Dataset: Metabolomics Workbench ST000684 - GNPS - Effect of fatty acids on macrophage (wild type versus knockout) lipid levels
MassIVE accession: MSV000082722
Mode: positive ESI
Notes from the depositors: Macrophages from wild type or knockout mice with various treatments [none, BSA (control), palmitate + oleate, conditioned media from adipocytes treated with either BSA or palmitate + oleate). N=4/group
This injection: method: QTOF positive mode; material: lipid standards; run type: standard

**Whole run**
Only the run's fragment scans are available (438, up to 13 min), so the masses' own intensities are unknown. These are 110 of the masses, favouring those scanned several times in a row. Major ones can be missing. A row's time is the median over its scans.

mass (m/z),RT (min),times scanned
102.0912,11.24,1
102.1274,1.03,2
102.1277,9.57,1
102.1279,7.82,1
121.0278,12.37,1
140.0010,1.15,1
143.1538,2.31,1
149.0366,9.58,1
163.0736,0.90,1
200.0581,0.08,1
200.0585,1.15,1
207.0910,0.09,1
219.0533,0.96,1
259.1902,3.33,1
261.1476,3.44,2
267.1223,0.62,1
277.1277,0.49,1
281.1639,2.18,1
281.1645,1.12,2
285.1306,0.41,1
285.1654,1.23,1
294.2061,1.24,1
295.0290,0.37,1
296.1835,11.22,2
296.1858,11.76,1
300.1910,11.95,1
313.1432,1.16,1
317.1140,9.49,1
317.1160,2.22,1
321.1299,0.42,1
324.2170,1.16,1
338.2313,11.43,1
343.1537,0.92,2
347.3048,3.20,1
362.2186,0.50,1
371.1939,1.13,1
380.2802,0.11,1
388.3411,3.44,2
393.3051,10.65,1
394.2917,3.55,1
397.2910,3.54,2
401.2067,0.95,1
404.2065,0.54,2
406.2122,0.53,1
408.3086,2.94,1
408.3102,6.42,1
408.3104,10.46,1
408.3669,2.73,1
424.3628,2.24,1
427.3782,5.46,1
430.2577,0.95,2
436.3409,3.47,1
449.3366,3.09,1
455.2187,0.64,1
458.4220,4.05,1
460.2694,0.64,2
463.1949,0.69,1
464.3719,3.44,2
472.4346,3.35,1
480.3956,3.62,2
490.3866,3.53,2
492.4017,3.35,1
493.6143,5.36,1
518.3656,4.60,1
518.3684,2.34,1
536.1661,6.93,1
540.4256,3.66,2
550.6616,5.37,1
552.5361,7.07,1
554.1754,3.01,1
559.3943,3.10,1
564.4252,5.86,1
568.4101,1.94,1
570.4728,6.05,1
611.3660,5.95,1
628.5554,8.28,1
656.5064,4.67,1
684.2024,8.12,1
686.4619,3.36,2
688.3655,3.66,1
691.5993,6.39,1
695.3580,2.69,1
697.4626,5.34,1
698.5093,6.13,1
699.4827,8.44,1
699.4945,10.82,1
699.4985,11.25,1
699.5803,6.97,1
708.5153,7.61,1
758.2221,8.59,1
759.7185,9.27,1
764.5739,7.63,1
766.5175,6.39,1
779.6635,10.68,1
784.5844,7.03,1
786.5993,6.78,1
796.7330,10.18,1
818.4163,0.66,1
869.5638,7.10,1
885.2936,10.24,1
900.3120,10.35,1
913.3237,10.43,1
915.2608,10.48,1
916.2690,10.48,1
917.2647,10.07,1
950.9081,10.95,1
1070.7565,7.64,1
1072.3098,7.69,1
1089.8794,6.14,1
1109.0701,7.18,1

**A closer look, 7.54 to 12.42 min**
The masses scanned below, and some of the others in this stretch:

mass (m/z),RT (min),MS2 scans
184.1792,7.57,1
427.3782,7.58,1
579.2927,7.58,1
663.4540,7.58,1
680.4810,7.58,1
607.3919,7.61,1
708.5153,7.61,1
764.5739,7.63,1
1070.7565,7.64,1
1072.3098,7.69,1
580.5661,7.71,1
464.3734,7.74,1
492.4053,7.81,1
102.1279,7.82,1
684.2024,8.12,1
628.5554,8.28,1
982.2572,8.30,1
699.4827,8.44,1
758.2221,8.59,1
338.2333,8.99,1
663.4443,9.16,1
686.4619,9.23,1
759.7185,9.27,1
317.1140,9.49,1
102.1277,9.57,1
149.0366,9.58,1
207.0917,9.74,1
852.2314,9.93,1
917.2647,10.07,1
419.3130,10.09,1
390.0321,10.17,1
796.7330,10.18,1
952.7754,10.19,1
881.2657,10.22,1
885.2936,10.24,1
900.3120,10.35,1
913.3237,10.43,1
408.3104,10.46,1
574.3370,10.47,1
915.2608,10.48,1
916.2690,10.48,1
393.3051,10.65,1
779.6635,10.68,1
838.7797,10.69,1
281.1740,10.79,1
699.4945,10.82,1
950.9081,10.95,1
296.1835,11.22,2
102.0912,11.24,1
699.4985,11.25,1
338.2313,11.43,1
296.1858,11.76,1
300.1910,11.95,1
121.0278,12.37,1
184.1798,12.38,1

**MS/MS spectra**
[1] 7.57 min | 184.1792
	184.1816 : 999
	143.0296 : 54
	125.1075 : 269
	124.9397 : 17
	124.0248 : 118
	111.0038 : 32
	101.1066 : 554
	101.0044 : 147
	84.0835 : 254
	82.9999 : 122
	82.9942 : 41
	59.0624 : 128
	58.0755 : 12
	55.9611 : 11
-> Tentative composition C10H22N3+.
Assigned peaks:
  184.1816 precursor
  125.1075 C7H13N2+ (loss of C3H9N)
  101.1066 C5H13N2+ (loss of C5H9N)

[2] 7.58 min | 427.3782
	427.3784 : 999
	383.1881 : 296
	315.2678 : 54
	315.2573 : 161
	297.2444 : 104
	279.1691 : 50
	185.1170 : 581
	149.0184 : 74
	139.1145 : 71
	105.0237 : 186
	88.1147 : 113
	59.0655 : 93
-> Tentative composition C26H51O4+. The call may need more than this one scan.

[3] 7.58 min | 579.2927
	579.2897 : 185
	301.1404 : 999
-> Composition C32H44NaO8+; not identified further. A better scan would help confirm this.
Assigned peaks:
  579.2897 precursor
  301.1404 C16H22NaO4+

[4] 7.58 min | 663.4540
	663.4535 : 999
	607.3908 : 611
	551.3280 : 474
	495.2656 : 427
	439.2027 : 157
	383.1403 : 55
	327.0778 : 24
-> Tris(2,4-di-tert-butylphenyl)phosphate, C42H63O4P, [M+H]+, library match (level 2). SMILES CC(C)(C)c1ccc(OP(=O)(Oc2ccc(C(C)(C)C)cc2C(C)(C)C)Oc2ccc(C(C)(C)C)cc2C(C)(C)C)c(C(C)(C)C)c1. (Organic acids and derivatives > Organic phosphoric acids and derivatives).
Assigned peaks:
  663.4535 precursor
  607.3908 C38H56O4P+ (loss of C4H8)
  551.3280 C34H48O4P+
  495.2656 C30H40O4P+
  439.2027 C26H32O4P+
  383.1403 C22H24O4P+

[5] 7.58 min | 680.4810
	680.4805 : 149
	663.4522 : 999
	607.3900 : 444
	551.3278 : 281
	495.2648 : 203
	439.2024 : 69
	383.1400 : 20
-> Appears at about the same time as scan 4, and together they fit one molecule, C42H63O4P, as [M+H]+ there and [M+NH4]+ here. Tentatively Tris(2,4-di-tert-butylphenyl)phosphate, CC(C)(C)c1ccc(OP(=O)(Oc2ccc(C(C)(C)C)cc2C(C)(C)C)Oc2ccc(C(C)(C)C)cc2C(C)(C)C)c(C(C)(C)C)c1 (C42H63O4P, [M+NH4]+). Likely class: Organic phosphoric acids and derivatives.
Possible structures for C42H63O4P [M+NH4]+ (probability):
  Tris(2,4-di-tert-butylphenyl)phosphate, CC(C)(C)c1ccc(OP(=O)(Oc2ccc(C(C)(C)C)cc2C(C)(C)C)Oc2ccc(C(C)(C)C)cc2C(C)(C)C)c(C(C)(C)C)c1 0.50
  tris(3,5-ditert-butylphenyl) phosphate, CC(C)(C)c1cc(OP(=O)(Oc2cc(C(C)(C)C)cc(C(C)(C)C)c2)Oc2cc(C(C)(C)C)cc(C(C)(C)C)c2)cc(C(C)(C)C)c1 0.04
  none of these 0.46
Assigned peaks:
  680.4805 precursor
  663.4522 C42H64O4P+ (loss of NH3)
  607.3900 C38H56O4P+ (loss of C4H11N)
  551.3278 C34H48O4P+
  495.2648 C30H40O4P+
  439.2024 C26H32O4P+

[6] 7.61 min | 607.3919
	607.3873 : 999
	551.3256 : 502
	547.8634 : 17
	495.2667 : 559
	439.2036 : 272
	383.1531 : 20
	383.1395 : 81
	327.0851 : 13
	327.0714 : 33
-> Ion C38H56O4P+, likely [M+H]+ of C38H55O4P; structure open.
Possible structures for C38H55O4P [M+H]+ (probability):
  CC(C)(C)c1ccc(OP(=O)(Oc2ccc(C(C)(C)C)cc2C(C)(C)C)Oc2ccc(C(C)(C)C)cc2C(C)(C)C)cc1 (in silico) 0.16
  (2-tert-butylphenyl) bis(2,4-ditert-butylphenyl) phosphate, CC(C)(C)c1ccc(OP(=O)(Oc2ccccc2C(C)(C)C)Oc2ccc(C(C)(C)C)cc2C(C)(C)C)c(C(C)(C)C)c1 0.04
  none of these 0.80
Assigned peaks:
  607.3873 precursor
  551.3256 C34H48O4P+ (loss of C4H8)
  495.2667 C30H40O4P+
  439.2036 C26H32O4P+
  383.1395 C22H24O4P+

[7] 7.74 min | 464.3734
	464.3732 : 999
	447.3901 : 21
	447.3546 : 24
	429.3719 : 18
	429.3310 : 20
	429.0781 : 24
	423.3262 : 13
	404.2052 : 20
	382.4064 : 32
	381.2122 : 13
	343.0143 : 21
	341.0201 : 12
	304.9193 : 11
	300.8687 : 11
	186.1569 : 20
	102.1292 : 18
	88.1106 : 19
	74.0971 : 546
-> Tentative composition C28H50NO4+. A better scan would help confirm this.
Assigned peaks:
  464.3732 precursor
  74.0971 C4H12N+

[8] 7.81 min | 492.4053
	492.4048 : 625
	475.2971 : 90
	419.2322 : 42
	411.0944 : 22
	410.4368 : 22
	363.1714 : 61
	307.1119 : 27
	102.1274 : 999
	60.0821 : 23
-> By mass alone: 102.1274 C6H16N+. Candidate ion formulas, none certain: C30H54NO4+, score 0.33. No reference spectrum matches.

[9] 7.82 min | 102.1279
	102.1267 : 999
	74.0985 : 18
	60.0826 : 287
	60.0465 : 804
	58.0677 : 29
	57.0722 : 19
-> Tentative composition C6H16N+. Much of the strong signal is not assigned to this ion.

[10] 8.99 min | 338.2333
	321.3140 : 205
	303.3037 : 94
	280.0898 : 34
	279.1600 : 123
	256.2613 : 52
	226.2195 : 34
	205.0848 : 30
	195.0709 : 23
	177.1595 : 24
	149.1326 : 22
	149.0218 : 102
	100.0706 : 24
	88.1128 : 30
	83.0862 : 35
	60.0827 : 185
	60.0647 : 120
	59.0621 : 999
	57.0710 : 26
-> Tentative composition C19H32NO4+. The call may need more than this one scan.

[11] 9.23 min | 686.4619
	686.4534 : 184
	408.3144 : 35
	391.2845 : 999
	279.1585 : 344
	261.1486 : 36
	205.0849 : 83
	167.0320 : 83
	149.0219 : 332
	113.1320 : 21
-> Tentative composition C40H64NO8+. This ion alone may not settle the call.
Assigned peaks:
  391.2845 C24H39O4+
  279.1585 C16H23O4+
  205.0849 C12H13O3+

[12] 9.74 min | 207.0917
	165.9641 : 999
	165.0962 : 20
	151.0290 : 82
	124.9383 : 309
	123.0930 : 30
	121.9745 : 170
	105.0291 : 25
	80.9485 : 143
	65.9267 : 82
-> Probably not a sample metabolite as such: calcium adduct ion, CaC8H18NONa+.

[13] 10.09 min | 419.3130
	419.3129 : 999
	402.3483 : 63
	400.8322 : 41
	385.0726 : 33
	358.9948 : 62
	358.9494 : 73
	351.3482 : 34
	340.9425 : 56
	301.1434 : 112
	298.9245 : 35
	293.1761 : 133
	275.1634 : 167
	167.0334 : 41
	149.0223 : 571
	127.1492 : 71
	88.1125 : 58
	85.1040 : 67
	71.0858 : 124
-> By mass alone: 127.1492 C9H19+, 88.1125 C5H14N+, 71.0858 C5H11+. Formula: undetermined. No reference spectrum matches.

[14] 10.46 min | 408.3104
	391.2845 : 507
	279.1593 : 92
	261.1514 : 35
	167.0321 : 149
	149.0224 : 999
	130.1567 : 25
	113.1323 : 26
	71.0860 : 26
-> Ion C24H42NO4+, likely [M+NH4]+ of C24H38O4; structure open. Likely class: Benzene and substituted derivatives.
Assigned peaks:
  391.2845 C24H39O4+ (loss of NH3)
  279.1593 C16H23O4+
  149.0224 C8H5O3+

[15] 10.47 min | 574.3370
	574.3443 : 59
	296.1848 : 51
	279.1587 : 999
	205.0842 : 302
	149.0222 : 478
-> Candidate ion formulas, none certain: C32H48NO8+, score 0.31. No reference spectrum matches.

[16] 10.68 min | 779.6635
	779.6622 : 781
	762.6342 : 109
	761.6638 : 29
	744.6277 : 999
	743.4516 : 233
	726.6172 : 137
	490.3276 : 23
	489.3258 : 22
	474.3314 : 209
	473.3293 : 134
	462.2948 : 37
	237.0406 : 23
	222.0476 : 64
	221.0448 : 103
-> Neutral losses: NH3 to 762.6342, H2O + NH3 to 744.6277. Formula: undetermined. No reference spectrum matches.

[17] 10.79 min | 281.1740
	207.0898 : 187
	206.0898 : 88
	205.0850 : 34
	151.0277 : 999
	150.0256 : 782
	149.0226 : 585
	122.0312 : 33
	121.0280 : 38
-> Tentative composition C16H25O4+. The call may need more than this one scan. Much of the strong signal is not assigned to this ion.

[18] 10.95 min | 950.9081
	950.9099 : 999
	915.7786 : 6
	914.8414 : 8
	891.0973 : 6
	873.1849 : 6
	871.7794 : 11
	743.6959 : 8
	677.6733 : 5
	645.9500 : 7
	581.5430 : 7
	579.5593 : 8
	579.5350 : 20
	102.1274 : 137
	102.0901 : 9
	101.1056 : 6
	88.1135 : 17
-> Tentative composition C60H120NO6+. A better scan would help confirm this.
Assigned peaks:
  950.9099 precursor
  579.5350 C37H71O4+

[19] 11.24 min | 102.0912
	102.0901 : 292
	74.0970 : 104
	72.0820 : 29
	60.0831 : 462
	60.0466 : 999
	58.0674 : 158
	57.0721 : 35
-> Tentative composition C5H12NO+.

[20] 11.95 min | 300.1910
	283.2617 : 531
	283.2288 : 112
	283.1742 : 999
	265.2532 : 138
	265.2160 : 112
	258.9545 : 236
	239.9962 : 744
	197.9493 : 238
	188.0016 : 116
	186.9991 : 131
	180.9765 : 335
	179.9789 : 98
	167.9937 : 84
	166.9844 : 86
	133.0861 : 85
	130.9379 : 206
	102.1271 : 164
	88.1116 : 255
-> By mass alone: 102.1271 C6H16N+, 88.1116 C5H14N+. Formula: undetermined. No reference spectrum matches.

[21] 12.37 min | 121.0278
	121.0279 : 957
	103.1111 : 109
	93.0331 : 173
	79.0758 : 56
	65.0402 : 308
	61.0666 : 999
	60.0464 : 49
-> Composition C7H5O2+; not identified further.

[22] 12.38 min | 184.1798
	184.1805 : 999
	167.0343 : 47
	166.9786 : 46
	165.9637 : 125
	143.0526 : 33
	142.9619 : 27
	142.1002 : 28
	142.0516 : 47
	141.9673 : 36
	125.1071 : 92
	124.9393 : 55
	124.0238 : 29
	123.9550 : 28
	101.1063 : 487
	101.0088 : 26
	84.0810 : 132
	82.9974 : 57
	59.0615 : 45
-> Tentative composition C10H22N3+.
Assigned peaks:
  184.1805 precursor
  125.1071 C7H13N2+ (loss of C3H9N)
  101.1063 C5H13N2+ (loss of C5H9N)
  84.0810 C5H10N+
  59.0615 C2H7N2+

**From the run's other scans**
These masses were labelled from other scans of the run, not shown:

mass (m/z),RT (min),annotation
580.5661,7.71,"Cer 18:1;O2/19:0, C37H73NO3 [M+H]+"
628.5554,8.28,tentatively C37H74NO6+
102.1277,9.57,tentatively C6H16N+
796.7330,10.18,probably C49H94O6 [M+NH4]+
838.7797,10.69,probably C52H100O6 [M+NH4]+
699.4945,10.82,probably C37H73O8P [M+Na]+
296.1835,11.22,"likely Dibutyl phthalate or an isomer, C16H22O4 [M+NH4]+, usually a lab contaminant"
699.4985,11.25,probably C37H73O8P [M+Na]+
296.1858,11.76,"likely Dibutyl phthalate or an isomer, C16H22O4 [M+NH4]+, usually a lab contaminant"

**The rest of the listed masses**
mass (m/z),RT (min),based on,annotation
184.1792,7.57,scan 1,tentatively C10H22N3+
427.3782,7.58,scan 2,tentatively C26H51O4+
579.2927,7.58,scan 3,probably C32H44NaO8+
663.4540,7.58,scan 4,"putatively Tris(2,4-di-tert-butylphenyl)phosphate, C42H63O4P [M+H]+, usually a lab contaminant"
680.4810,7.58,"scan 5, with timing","probably [M+NH4]+ of the molecule that gives 663.4540 (putatively Tris(2,4-di-tert-butylphenyl)phosphate), usually a lab contaminant"
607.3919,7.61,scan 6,probably C38H55O4P [M+H]+
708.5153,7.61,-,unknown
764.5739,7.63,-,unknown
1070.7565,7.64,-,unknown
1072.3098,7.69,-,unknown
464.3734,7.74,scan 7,tentatively C28H50NO4+
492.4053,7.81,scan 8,unknown
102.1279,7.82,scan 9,tentatively C6H16N+ (the spectrum may be mixed)
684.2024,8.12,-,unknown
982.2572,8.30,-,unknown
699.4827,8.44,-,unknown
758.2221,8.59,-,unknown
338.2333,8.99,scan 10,tentatively C19H32NO4+
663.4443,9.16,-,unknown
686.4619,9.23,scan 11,tentatively C40H64NO8+
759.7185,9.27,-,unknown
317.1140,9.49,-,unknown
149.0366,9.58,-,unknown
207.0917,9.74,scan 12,probably a calcium adduct ion
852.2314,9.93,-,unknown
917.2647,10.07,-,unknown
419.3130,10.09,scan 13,unknown
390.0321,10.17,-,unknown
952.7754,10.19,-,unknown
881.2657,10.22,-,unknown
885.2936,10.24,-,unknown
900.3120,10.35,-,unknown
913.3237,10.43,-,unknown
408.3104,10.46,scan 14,probably C24H38O4 [M+NH4]+
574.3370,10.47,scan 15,unknown
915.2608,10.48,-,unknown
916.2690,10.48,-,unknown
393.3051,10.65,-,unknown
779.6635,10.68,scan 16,unknown
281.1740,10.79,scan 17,tentatively C16H25O4+ (the spectrum may be mixed)
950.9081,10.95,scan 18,tentatively C60H120NO6+
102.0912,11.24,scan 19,tentatively C5H12NO+
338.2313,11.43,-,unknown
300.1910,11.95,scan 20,unknown
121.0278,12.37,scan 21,probably C7H5O2+
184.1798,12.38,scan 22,tentatively C10H22N3+

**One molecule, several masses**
- At 7.58 min, 2 masses probably come from one molecule, putatively Tris(2,4-di-tert-butylphenyl)phosphate (C42H63O4P), usually a lab contaminant: 663.4540 [M+H]+ and 680.4810 [M+NH4]+.